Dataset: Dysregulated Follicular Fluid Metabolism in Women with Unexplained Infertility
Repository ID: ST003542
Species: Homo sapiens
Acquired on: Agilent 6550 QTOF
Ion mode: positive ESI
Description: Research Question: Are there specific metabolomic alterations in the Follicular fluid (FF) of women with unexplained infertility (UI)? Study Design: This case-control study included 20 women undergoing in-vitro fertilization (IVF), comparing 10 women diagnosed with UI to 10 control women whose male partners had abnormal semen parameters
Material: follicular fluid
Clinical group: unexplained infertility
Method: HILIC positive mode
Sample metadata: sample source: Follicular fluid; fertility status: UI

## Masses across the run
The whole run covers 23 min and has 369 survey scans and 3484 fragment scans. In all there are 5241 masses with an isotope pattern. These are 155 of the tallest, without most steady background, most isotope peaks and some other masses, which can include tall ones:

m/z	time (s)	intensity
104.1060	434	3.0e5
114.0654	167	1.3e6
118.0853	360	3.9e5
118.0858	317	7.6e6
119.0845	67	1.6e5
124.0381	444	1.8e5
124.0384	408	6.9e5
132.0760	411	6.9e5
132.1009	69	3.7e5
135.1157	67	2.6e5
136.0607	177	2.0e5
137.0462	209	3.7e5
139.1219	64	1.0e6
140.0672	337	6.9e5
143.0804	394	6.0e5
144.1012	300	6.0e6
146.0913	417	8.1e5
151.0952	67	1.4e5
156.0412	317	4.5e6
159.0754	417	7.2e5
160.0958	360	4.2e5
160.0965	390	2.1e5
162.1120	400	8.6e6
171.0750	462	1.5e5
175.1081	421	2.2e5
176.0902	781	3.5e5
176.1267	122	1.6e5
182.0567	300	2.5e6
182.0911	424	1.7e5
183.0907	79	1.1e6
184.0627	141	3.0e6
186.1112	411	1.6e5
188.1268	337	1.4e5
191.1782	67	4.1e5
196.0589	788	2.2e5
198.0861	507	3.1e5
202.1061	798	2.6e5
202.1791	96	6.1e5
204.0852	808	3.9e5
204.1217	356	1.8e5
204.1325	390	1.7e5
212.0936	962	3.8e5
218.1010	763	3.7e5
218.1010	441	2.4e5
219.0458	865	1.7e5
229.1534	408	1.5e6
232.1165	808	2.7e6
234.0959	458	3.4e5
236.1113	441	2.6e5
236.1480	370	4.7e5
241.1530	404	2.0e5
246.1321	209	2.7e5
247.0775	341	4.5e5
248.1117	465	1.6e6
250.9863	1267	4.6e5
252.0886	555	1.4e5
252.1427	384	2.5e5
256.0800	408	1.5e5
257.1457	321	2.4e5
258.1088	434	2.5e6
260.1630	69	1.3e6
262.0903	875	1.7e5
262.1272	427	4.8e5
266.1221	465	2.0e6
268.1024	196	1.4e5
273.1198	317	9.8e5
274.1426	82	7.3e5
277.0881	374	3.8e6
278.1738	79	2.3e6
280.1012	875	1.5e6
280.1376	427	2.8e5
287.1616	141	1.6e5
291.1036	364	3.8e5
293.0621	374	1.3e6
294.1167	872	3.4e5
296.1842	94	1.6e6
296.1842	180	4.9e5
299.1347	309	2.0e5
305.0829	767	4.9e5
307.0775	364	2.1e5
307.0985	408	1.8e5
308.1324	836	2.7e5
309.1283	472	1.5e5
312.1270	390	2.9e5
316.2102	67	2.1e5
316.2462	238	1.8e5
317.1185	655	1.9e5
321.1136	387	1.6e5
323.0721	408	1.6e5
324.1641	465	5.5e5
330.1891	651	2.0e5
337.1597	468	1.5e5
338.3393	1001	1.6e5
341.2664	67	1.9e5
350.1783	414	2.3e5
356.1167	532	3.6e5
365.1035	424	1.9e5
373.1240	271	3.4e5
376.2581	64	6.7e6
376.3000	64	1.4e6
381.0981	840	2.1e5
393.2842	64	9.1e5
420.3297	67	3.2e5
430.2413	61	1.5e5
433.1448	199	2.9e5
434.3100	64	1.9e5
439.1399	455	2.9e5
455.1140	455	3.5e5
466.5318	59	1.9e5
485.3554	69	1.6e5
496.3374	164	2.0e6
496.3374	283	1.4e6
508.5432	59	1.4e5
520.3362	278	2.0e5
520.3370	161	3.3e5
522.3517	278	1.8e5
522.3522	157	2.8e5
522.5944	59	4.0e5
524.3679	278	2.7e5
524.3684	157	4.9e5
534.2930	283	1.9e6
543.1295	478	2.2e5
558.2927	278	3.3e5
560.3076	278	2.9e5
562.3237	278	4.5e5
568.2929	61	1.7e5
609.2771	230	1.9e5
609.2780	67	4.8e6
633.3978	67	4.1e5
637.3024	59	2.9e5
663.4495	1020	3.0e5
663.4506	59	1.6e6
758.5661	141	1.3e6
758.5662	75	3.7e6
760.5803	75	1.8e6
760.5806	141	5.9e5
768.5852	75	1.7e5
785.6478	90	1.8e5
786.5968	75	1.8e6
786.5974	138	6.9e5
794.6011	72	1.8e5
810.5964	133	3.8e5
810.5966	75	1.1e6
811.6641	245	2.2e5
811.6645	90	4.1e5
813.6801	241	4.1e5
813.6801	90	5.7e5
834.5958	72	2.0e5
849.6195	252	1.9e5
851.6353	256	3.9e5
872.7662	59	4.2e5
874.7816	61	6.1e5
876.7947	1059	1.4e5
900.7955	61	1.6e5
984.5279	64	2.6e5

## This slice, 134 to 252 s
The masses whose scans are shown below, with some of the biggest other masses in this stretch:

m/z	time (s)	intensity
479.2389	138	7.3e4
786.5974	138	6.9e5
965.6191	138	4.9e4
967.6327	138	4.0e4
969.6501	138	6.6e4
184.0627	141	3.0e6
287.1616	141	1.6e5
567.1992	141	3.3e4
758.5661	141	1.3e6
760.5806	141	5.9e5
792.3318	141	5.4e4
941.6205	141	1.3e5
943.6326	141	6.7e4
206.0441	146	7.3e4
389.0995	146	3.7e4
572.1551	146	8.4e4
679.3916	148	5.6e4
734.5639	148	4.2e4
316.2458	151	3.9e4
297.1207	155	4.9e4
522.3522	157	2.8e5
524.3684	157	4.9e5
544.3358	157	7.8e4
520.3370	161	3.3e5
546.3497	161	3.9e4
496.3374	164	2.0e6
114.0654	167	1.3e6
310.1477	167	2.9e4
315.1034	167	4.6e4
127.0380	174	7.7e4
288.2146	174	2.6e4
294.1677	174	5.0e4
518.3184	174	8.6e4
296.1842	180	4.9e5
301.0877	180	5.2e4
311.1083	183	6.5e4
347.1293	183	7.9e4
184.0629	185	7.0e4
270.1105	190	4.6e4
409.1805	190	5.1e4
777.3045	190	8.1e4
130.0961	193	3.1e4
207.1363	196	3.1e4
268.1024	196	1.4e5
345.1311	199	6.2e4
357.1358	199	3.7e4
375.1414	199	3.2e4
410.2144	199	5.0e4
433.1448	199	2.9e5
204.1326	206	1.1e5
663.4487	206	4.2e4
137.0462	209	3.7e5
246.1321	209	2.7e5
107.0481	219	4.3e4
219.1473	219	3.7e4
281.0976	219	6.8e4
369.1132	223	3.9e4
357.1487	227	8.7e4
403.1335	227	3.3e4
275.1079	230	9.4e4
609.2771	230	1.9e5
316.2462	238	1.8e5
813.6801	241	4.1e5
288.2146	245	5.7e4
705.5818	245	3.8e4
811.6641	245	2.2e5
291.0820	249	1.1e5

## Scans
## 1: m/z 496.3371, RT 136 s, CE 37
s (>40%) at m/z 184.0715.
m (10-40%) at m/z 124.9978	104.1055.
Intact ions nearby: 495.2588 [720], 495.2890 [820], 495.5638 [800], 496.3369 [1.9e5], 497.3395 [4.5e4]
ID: Fragments are those of a lysophosphatidylcholine. Mass fits LPC 16:0, C24H50NO7P, as [M+H]+.
Peak formulas, by exact mass:
m/z 104.1055 C5H14NO+
m/z 124.9978 C2H6O4P+
m/z 184.0715 C5H15NO4P+

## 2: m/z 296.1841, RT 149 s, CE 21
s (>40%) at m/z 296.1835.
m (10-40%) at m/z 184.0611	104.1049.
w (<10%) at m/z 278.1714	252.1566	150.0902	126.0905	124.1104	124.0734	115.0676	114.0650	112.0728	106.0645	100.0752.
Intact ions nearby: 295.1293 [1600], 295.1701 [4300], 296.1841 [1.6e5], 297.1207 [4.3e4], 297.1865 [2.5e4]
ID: Low-mass fragments fit 150.0902 C9H12NO+, 126.0905 C7H12NO+, 124.1104 C8H14N+, 106.0645 C7H8N+.

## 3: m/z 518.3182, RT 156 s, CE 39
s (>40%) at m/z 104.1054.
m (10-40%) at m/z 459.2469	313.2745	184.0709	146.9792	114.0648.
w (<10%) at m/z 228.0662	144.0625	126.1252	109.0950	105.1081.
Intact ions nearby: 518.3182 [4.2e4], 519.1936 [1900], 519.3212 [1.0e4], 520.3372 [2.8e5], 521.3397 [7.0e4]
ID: Likely the lipid LPC 16:0 (C24H50NO7P, [M+Na]+). This ion alone may not settle the call.
Peak formulas, by exact mass:
m/z 104.1054 C5H14NO+
m/z 144.0625 C4H11NNaO3+

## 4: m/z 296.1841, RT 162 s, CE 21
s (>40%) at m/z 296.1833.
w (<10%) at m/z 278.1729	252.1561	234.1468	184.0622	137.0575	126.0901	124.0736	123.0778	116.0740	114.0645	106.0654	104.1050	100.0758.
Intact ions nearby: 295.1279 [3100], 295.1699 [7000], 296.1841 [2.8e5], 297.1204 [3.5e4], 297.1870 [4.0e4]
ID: Losses from the precursor: H2O to 278.1729. Low-mass fragments fit 126.0901 C7H12NO+.

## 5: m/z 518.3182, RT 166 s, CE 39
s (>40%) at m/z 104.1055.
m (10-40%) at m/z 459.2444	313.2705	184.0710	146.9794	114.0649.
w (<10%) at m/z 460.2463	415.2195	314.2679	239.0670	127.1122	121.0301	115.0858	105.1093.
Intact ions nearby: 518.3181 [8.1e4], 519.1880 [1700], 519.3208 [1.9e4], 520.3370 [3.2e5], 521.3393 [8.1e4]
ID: [M+Na]+ of LPC 16:0, C24H50NO7P.
Peak formulas, by exact mass:
m/z 104.1055 C5H14NO+
m/z 146.9794 C2H5NaO4P+
m/z 313.2705 C19H37O3+
m/z 459.2444 C21H41NaO7P+ loss of C3H9N

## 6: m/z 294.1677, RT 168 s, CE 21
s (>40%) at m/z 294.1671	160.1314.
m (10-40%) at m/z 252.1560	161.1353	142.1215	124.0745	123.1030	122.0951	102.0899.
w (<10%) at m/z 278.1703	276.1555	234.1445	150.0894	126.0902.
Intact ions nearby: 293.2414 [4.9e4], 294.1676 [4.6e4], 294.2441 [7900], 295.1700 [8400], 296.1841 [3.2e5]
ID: Best ion formula, uncertain: C16H24NO4+.
Peak formulas, by exact mass:
m/z 102.0899 C5H12NO+ loss of C11H12O3
m/z 122.0951 C8H12N+ loss of C8H12O4
m/z 124.0745 C7H10NO+ loss of C9H14O3
m/z 126.0902 C7H12NO+ loss of C9H12O3
m/z 142.1215 C8H16NO+ loss of C8H8O3
m/z 150.0894 C9H12NO+ loss of C7H12O3
m/z 160.1314 C8H18NO2+ loss of C8H6O2
m/z 252.1560 C14H22NO3+ loss of C2H2O
m/z 294.1671 precursor

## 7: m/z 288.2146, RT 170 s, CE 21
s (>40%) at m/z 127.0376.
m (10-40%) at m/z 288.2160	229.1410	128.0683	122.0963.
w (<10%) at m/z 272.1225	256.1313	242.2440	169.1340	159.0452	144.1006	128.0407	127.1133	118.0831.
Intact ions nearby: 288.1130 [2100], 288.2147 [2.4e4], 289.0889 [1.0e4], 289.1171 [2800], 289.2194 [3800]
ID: Best ion formula, uncertain: C15H30NO4+.
Peak formulas, by exact mass:
m/z 127.0376 C6H7O3+
m/z 128.0683 C6H10NO2+ loss of C9H20O2
m/z 144.1006 C7H14NO2+ loss of C8H16O2
m/z 229.1410 C12H21O4+ loss of C3H9N
m/z 288.2160 precursor

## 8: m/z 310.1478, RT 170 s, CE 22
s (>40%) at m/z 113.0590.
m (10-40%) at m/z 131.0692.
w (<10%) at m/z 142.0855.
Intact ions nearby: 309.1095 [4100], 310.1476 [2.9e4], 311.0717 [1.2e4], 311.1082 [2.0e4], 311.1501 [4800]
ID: Tentative formulas, best first: C12H24NO8+ 0.53. If C12H24NO8+: peaks explained: 131.0692 C6H11O3+, 113.0590 C6H9O2+.

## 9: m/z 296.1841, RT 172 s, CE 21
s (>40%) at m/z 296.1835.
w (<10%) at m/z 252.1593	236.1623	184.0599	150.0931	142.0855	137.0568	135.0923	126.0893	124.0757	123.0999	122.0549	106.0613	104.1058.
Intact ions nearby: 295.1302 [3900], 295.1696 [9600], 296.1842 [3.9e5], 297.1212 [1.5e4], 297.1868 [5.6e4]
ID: Losses from the precursor: C2H4O2 to 236.1623. Low-mass fragments fit 104.1058 C5H14NO+.

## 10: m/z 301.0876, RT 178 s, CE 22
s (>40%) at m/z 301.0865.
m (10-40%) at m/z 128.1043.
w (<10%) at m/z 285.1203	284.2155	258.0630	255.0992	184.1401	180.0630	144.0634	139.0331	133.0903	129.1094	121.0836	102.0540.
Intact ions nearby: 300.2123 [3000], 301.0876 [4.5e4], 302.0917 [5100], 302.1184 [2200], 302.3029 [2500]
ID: No annotation.

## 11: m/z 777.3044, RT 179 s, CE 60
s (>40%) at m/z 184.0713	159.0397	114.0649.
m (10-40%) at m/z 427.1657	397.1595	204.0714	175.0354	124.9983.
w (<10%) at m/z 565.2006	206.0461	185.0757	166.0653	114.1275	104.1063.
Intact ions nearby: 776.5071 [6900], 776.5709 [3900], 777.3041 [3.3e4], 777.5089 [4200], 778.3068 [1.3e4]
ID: Low-mass fragments fit 114.0649 C4H8N3O+, 104.1063 C5H14NO+.

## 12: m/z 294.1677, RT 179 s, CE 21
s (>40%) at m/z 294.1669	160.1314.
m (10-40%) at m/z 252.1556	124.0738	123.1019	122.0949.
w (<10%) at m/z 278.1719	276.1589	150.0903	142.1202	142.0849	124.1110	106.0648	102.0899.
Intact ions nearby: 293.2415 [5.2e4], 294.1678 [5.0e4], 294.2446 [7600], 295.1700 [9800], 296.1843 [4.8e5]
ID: Best ion formula, uncertain: C16H24NO4+.
Peak formulas, by exact mass:
m/z 102.0899 C5H12NO+ loss of C11H12O3
m/z 106.0648 C7H8N+ loss of C9H16O4
m/z 122.0949 C8H12N+ loss of C8H12O4
m/z 124.0738 C7H10NO+ loss of C9H14O3
m/z 124.1110 C8H14N+ loss of C8H10O4
m/z 142.0849 C7H12NO2+ loss of C9H12O2
m/z 142.1202 C8H16NO+ loss of C8H8O3
m/z 150.0903 C9H12NO+ loss of C7H12O3
m/z 160.1314 C8H18NO2+ loss of C8H6O2
m/z 294.1669 precursor

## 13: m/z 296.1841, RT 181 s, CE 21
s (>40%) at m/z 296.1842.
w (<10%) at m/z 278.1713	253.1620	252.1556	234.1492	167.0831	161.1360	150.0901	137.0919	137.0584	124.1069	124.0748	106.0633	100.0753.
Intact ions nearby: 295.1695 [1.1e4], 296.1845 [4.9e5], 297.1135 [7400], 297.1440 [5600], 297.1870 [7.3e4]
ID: Low-mass fragments fit 150.0901 C9H12NO+, 137.0584 C8H9O2+, 124.0748 C7H10NO+.

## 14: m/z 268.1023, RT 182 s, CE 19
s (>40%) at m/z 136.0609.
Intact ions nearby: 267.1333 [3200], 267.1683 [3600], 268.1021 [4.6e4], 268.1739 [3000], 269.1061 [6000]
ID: [M+H]+ of C10H13N5O4; a weak lead is Adenosine, Nc1ncnc2c1ncn2C1OC(CO)C(O)C1O or something close to it.
Candidates for C10H13N5O4 [M+H]+, with the chance of each:
0.39 Adenosine, Nc1ncnc2c1ncn2C1OC(CO)C(O)C1O
0.61 something else
Peak formulas, by exact mass:
m/z 136.0609 C5H6N5+ loss of C5H8O4

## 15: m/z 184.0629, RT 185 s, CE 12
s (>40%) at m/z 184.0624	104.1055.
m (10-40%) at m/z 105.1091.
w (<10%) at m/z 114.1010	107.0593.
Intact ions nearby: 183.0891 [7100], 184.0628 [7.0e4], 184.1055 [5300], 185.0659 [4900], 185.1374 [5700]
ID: Losses from the precursor: SO3 to 104.1055. Low-mass fragments fit 104.1055 C5H14NO+.

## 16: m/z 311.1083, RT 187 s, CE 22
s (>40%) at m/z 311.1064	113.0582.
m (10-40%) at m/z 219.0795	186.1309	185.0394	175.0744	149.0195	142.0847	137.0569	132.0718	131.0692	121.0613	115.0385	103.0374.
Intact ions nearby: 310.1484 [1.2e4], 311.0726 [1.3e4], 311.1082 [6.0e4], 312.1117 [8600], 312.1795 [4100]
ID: Low-mass fragments fit 142.0847 C7H12NO2+, 131.0692 C6H11O3+, 113.0582 C6H9O2+.

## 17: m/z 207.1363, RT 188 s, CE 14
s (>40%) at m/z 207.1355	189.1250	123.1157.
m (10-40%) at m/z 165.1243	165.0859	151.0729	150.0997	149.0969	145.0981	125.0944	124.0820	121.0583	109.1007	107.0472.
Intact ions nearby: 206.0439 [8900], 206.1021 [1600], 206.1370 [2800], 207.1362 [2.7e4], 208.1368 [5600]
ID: Ion formula C13H19O2+; adduct and structure open.

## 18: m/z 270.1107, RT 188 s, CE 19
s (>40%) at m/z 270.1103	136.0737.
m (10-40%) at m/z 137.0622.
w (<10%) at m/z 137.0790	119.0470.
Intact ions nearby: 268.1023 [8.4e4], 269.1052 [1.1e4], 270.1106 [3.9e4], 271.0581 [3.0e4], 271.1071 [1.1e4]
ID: Ion C16H16NO3+, likely [M+H]+ of C16H15NO3; structure open.
Peak formulas, by exact mass:
m/z 119.0470 C8H7O+ loss of C8H9NO2
m/z 136.0737 C8H10NO+ loss of C8H6O2
m/z 270.1103 precursor

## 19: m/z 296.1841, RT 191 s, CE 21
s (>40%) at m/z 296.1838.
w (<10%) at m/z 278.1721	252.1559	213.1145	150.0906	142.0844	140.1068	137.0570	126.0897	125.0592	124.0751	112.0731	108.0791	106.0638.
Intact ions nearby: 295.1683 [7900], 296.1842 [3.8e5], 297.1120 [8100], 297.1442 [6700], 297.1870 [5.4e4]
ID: Losses from the precursor: H2O to 278.1721. Low-mass fragments fit 142.0844 C7H12NO2+, 126.0897 C7H12NO+, 106.0638 C7H8N+.

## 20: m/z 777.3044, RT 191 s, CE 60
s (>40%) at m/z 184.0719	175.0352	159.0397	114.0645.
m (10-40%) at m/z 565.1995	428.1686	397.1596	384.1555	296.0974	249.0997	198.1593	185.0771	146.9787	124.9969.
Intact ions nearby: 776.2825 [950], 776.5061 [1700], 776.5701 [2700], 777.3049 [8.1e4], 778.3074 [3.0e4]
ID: Unassigned.

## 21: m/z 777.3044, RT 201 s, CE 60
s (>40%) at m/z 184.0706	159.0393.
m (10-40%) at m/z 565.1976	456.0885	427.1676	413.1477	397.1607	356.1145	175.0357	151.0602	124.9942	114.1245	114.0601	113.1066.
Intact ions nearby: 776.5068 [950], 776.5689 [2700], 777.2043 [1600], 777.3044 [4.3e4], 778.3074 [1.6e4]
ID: Low-mass fragments fit 151.0602 C6H7N4O+, 113.1066 C6H13N2+.

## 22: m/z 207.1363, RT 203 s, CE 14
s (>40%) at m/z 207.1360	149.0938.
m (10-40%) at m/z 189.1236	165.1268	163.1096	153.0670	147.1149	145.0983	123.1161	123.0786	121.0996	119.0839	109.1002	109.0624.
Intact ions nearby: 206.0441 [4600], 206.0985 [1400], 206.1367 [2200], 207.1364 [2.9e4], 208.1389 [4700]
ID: Ion formula C13H19O2+; adduct and structure open.
Peak formulas, by exact mass:
m/z 109.1002 C8H13+ loss of C5H6O2
m/z 119.0839 C9H11+ loss of C4H8O2
m/z 121.0996 C9H13+ loss of C4H6O2
m/z 123.0786 C8H11O+ loss of C5H8O
m/z 123.1161 C9H15+ loss of C4H4O2
m/z 147.1149 C11H15+ loss of C2H4O2
m/z 149.0938 C10H13O+ loss of C3H6O
m/z 163.1096 C11H15O+ loss of C2H4O
m/z 207.1360 precursor

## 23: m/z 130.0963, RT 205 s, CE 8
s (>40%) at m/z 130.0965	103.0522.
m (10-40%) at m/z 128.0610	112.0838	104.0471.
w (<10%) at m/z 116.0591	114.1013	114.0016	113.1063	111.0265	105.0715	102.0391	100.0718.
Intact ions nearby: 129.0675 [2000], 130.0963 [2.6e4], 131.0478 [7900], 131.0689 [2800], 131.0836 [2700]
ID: Low-mass fragments fit 114.1013 C5H12N3+.

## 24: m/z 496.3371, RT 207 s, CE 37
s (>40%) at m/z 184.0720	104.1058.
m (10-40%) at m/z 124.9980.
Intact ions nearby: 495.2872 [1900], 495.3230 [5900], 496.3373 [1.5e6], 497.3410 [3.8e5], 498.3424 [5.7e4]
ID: [M+H]+ of LPC 16:0, C24H50NO7P (rule-based lipid annotation).
Peak formulas, by exact mass:
m/z 104.1058 C5H14NO+
m/z 124.9980 C2H6O4P+
m/z 184.0720 C5H15NO4P+

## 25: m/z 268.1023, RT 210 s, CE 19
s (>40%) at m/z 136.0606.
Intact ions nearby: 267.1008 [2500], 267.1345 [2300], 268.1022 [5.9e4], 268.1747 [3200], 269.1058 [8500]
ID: [M+H]+ of C10H13N5O4; a weak lead is Adenosine, Nc1ncnc2c1ncn2C1OC(CO)C(O)C1O or something close to it.
Candidates for C10H13N5O4 [M+H]+, with the chance of each:
0.39 Adenosine, Nc1ncnc2c1ncn2C1OC(CO)C(O)C1O
0.61 something else
Peak formulas, by exact mass:
m/z 136.0606 C5H6N5+ loss of C5H8O4

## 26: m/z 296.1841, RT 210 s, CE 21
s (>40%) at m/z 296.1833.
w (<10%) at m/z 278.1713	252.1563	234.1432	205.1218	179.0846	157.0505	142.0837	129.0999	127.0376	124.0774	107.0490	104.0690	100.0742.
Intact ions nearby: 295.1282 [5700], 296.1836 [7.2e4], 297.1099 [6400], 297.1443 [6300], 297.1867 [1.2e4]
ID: Losses from the precursor: C3H9NO2 to 205.1218. Low-mass fragments fit 127.0376 C6H7O3+.

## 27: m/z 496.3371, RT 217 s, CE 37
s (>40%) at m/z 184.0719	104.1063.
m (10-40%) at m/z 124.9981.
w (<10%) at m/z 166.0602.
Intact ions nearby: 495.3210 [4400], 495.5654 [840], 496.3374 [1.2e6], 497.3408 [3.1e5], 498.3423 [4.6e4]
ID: Fragments are those of a lysophosphatidylcholine. Mass fits LPC 16:0, C24H50NO7P, as [M+H]+.
Peak formulas, by exact mass:
m/z 104.1063 C5H14NO+
m/z 124.9981 C2H6O4P+
m/z 166.0602 C5H13NO3P+
m/z 184.0719 C5H15NO4P+

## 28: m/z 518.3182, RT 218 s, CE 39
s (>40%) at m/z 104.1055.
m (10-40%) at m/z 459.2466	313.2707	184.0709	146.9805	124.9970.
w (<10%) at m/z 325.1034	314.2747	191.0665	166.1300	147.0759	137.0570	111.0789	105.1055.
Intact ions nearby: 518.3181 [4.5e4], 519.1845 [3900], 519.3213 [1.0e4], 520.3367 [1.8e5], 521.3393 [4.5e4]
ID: Likely the lipid LPC 16:0 (C24H50NO7P, [M+Na]+).
Peak formulas, by exact mass:
m/z 104.1055 C5H14NO+
m/z 111.0789 C7H11O+
m/z 146.9805 C2H5NaO4P+
m/z 313.2707 C19H37O3+

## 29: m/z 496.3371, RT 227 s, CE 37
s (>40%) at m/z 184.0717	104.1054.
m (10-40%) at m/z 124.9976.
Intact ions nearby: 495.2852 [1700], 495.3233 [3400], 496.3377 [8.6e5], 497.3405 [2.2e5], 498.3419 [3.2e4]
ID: lysophosphatidylcholine; LPC 16:0; C24H50NO7P; [M+H]+.
Peak formulas, by exact mass:
m/z 104.1054 C5H14NO+
m/z 124.9976 C2H6O4P+
m/z 184.0717 C5H15NO4P+

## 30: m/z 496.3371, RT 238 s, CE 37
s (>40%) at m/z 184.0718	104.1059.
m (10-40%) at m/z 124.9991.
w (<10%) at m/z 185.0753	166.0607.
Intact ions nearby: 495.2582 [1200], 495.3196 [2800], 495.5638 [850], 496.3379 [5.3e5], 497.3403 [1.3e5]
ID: LPC 16:0, C24H50NO7P, [M+H]+; lysophosphatidylcholine by its class-specific fragments.
Peak formulas, by exact mass:
m/z 104.1059 C5H14NO+
m/z 124.9991 C2H6O4P+
m/z 166.0607 C5H13NO3P+
m/z 184.0718 C5H15NO4P+

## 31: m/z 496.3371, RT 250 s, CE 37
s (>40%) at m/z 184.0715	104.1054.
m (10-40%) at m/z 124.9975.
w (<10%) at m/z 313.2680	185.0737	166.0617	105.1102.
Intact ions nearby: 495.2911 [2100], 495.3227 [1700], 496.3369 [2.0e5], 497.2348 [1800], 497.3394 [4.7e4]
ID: [M+H]+ of LPC 16:0, C24H50NO7P (rule-based lipid annotation).
Peak formulas, by exact mass:
m/z 104.1054 C5H14NO+
m/z 166.0617 C5H13NO3P+
m/z 184.0715 C5H15NO4P+

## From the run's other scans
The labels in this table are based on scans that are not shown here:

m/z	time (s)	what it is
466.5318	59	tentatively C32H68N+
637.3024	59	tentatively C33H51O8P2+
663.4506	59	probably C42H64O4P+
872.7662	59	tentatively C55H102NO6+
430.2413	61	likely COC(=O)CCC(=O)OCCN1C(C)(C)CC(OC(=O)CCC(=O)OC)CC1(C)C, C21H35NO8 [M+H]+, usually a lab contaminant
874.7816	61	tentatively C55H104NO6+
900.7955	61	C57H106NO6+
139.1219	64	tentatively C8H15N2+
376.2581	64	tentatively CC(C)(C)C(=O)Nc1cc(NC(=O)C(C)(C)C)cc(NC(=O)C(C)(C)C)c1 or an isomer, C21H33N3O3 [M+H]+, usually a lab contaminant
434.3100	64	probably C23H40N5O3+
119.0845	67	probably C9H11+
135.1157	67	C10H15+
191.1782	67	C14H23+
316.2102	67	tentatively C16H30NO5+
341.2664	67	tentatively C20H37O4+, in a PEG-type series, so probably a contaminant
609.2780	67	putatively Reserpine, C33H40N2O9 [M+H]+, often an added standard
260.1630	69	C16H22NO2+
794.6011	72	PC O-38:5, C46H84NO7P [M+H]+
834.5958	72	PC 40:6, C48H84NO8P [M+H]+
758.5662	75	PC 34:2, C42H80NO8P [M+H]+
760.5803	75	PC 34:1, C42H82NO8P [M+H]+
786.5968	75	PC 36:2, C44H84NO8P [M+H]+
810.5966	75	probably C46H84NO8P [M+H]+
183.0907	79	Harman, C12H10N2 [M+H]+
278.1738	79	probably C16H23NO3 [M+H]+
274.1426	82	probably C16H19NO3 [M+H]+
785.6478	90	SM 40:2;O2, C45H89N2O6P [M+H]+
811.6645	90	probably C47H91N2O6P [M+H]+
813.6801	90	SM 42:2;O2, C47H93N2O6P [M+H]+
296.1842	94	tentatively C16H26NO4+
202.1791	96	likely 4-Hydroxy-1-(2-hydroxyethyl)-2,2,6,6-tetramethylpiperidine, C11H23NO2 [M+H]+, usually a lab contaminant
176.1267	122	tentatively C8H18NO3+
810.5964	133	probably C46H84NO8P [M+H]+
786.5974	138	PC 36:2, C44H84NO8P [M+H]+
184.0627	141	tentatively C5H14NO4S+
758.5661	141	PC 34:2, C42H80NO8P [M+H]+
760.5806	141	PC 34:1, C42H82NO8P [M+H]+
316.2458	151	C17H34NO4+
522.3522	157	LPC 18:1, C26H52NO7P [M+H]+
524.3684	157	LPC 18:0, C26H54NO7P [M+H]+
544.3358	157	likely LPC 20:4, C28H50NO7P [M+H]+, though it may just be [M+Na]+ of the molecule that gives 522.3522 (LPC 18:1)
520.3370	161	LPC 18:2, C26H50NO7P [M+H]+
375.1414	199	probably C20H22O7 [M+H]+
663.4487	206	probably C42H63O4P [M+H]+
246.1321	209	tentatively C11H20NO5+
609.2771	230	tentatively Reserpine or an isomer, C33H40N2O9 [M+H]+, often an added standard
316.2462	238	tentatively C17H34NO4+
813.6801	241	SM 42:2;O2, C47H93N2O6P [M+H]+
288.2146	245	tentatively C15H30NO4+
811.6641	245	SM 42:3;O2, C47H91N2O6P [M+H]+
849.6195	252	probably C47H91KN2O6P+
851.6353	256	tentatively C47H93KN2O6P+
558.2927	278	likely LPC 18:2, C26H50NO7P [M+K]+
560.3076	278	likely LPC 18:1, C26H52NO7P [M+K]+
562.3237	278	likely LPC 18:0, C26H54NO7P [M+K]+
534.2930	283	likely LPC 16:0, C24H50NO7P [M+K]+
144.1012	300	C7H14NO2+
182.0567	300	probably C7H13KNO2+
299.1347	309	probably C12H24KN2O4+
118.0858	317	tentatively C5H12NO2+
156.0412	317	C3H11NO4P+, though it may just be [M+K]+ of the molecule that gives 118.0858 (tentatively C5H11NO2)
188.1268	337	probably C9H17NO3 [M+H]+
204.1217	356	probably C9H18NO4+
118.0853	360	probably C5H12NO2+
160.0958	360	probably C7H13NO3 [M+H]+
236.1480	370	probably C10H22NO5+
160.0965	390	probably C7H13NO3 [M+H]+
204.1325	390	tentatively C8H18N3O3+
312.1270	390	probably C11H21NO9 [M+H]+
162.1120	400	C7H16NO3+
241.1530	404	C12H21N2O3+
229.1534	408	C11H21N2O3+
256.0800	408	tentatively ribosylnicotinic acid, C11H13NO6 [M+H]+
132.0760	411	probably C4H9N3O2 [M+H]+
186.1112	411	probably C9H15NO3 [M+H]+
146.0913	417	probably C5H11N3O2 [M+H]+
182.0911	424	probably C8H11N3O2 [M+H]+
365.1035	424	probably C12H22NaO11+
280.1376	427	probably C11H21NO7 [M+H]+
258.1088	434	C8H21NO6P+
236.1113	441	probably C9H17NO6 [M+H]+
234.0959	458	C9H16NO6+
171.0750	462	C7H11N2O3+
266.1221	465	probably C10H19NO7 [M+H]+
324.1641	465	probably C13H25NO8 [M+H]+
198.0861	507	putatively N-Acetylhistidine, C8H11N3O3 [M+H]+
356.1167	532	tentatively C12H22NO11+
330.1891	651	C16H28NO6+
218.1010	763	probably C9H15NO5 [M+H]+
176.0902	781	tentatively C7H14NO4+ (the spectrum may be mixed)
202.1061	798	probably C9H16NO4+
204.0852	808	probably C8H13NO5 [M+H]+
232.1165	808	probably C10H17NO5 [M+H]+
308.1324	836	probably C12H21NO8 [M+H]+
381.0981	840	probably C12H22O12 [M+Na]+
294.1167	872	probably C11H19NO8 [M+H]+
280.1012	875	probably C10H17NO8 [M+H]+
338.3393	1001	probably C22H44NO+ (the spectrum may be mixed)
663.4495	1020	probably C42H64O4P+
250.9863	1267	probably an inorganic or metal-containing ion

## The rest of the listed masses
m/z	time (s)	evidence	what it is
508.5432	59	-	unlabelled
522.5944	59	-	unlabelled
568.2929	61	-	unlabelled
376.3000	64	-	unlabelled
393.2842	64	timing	probably [M+NH4]+ of the molecule that gives 376.2581 (C21H33N3O3), usually a lab contaminant
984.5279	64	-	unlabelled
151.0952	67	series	probably an ethoxylated polymer, one of a series with steps of C2H4O
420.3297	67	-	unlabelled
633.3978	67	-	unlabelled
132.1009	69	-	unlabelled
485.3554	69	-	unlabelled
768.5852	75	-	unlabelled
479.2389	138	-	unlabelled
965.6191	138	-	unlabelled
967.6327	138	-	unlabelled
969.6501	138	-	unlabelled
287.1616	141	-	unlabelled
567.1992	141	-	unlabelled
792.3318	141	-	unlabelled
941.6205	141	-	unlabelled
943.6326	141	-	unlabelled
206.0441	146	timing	probably [M+Na]+ of the molecule that gives 184.0627 (tentatively C5H13NO4S)
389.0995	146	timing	probably [2M+Na]+ of the molecule that gives 184.0627 (tentatively C5H13NO4S)
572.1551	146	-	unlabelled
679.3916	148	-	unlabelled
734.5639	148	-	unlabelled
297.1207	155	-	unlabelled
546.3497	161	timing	probably [M+Na]+ of the molecule that gives 524.3684 (LPC 18:0)
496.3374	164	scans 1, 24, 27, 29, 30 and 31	LPC 16:0, C24H50NO7P [M+H]+
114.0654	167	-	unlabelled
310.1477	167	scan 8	unlabelled
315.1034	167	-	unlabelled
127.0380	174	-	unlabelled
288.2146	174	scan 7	tentatively C15H30NO4+
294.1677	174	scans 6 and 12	tentatively C16H24NO4+
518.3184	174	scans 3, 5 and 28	likely LPC 16:0, C24H50NO7P [M+Na]+
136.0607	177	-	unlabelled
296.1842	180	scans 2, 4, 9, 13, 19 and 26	unlabelled
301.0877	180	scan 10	unlabelled
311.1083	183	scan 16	unlabelled
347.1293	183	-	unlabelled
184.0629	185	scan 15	unlabelled
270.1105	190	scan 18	probably C16H15NO3 [M+H]+
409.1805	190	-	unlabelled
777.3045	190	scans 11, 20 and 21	unlabelled
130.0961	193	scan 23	unlabelled
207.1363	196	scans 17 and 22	probably C13H19O2+
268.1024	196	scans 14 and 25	tentatively Adenosine or an isomer, C10H13N5O4 [M+H]+
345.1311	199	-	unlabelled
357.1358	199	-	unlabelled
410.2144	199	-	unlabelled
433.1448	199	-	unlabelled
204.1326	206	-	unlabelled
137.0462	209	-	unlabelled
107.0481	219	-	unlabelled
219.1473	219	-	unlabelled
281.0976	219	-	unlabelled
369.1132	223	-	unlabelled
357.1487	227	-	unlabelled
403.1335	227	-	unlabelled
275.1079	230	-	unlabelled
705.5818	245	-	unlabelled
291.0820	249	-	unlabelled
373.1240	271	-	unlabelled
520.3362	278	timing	probably [M+H]+ of the molecule that gives 558.2927 (likely LPC 18:2)
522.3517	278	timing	probably [M+H]+ of the molecule that gives 560.3076 (likely LPC 18:1)
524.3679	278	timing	probably [M+H]+ of the molecule that gives 562.3237 (likely LPC 18:0)
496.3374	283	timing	probably [M+H]+ of the molecule that gives 534.2930 (likely LPC 16:0)
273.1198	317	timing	probably [2M+K]+ of the molecule that gives 118.0858 (tentatively C5H11NO2)
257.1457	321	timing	probably [2M+Na]+ of the molecule that gives 118.0858 (tentatively C5H11NO2)
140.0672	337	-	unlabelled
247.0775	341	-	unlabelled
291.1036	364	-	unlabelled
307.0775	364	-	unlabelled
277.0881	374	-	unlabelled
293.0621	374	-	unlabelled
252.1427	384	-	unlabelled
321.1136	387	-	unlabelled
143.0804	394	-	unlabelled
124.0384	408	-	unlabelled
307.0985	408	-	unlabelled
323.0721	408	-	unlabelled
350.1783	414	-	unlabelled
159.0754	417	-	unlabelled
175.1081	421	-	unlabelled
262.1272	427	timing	probably [M+H-H2O]+ of the molecule that gives 280.1376 (C11H21NO7)
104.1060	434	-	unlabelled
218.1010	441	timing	probably [M+H-H2O]+ of the molecule that gives 236.1113 (C9H17NO6)
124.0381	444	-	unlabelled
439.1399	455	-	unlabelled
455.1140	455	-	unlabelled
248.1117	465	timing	probably [M+H-H2O]+ of the molecule that gives 266.1221 (C10H19NO7)
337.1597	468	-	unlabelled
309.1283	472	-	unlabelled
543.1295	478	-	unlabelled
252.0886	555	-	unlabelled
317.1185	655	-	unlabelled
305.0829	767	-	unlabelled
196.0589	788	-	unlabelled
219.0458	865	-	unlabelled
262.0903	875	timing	probably [M+H-H2O]+ of the molecule that gives 280.1012 (C10H17NO8)
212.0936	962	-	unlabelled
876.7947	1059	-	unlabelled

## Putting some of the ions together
- At 64 s, 2 masses probably come from one molecule, tentatively CC(C)(C)C(=O)Nc1cc(NC(=O)C(C)(C)C)cc(NC(=O)C(C)(C)C)c1 or an isomer (C21H33N3O3), usually a lab contaminant: 376.2581 [M+H]+ and 393.2842 [M+NH4]+.
- At 141 s, 3 masses probably come from one molecule, C5H13NO4S: 184.0627 [M+H]+, 206.0441 [M+Na]+ and 389.0995 [2M+Na]+.
- At 157 s, 2 masses probably come from one molecule, LPC 18:0 (C26H54NO7P): 524.3684 [M+H]+ and 546.3497 [M+Na]+.
- At 278 s, 2 masses probably come from one molecule, likely LPC 18:0 (C26H54NO7P): 562.3237 [M+K]+ and 524.3679 [M+H]+.
- At 278 s, 2 masses probably come from one molecule, likely LPC 18:2 (C26H50NO7P): 558.2927 [M+K]+ and 520.3362 [M+H]+.
- At 278 s, 2 masses probably come from one molecule, likely LPC 18:1 (C26H52NO7P): 560.3076 [M+K]+ and 522.3517 [M+H]+.
- At 283 s, 2 masses probably come from one molecule, likely LPC 16:0 (C24H50NO7P): 534.2930 [M+K]+ and 496.3374 [M+H]+.
- At 317 s, 3 masses probably come from one molecule, C5H11NO2: 118.0858 [M+H]+, 257.1457 [2M+Na]+ and 273.1198 [2M+K]+.
- At 427 s, 2 masses probably come from one molecule, C11H21NO7: 280.1376 [M+H]+ and 262.1272 [M+H-H2O]+.
- At 441 s, 2 masses probably come from one molecule, C9H17NO6: 236.1113 [M+H]+ and 218.1010 [M+H-H2O]+.
- At 465 s, 2 masses probably come from one molecule, C10H19NO7: 266.1221 [M+H]+ and 248.1117 [M+H-H2O]+.
- At 875 s, 2 masses probably come from one molecule, C10H17NO8: 280.1012 [M+H]+ and 262.0903 [M+H-H2O]+.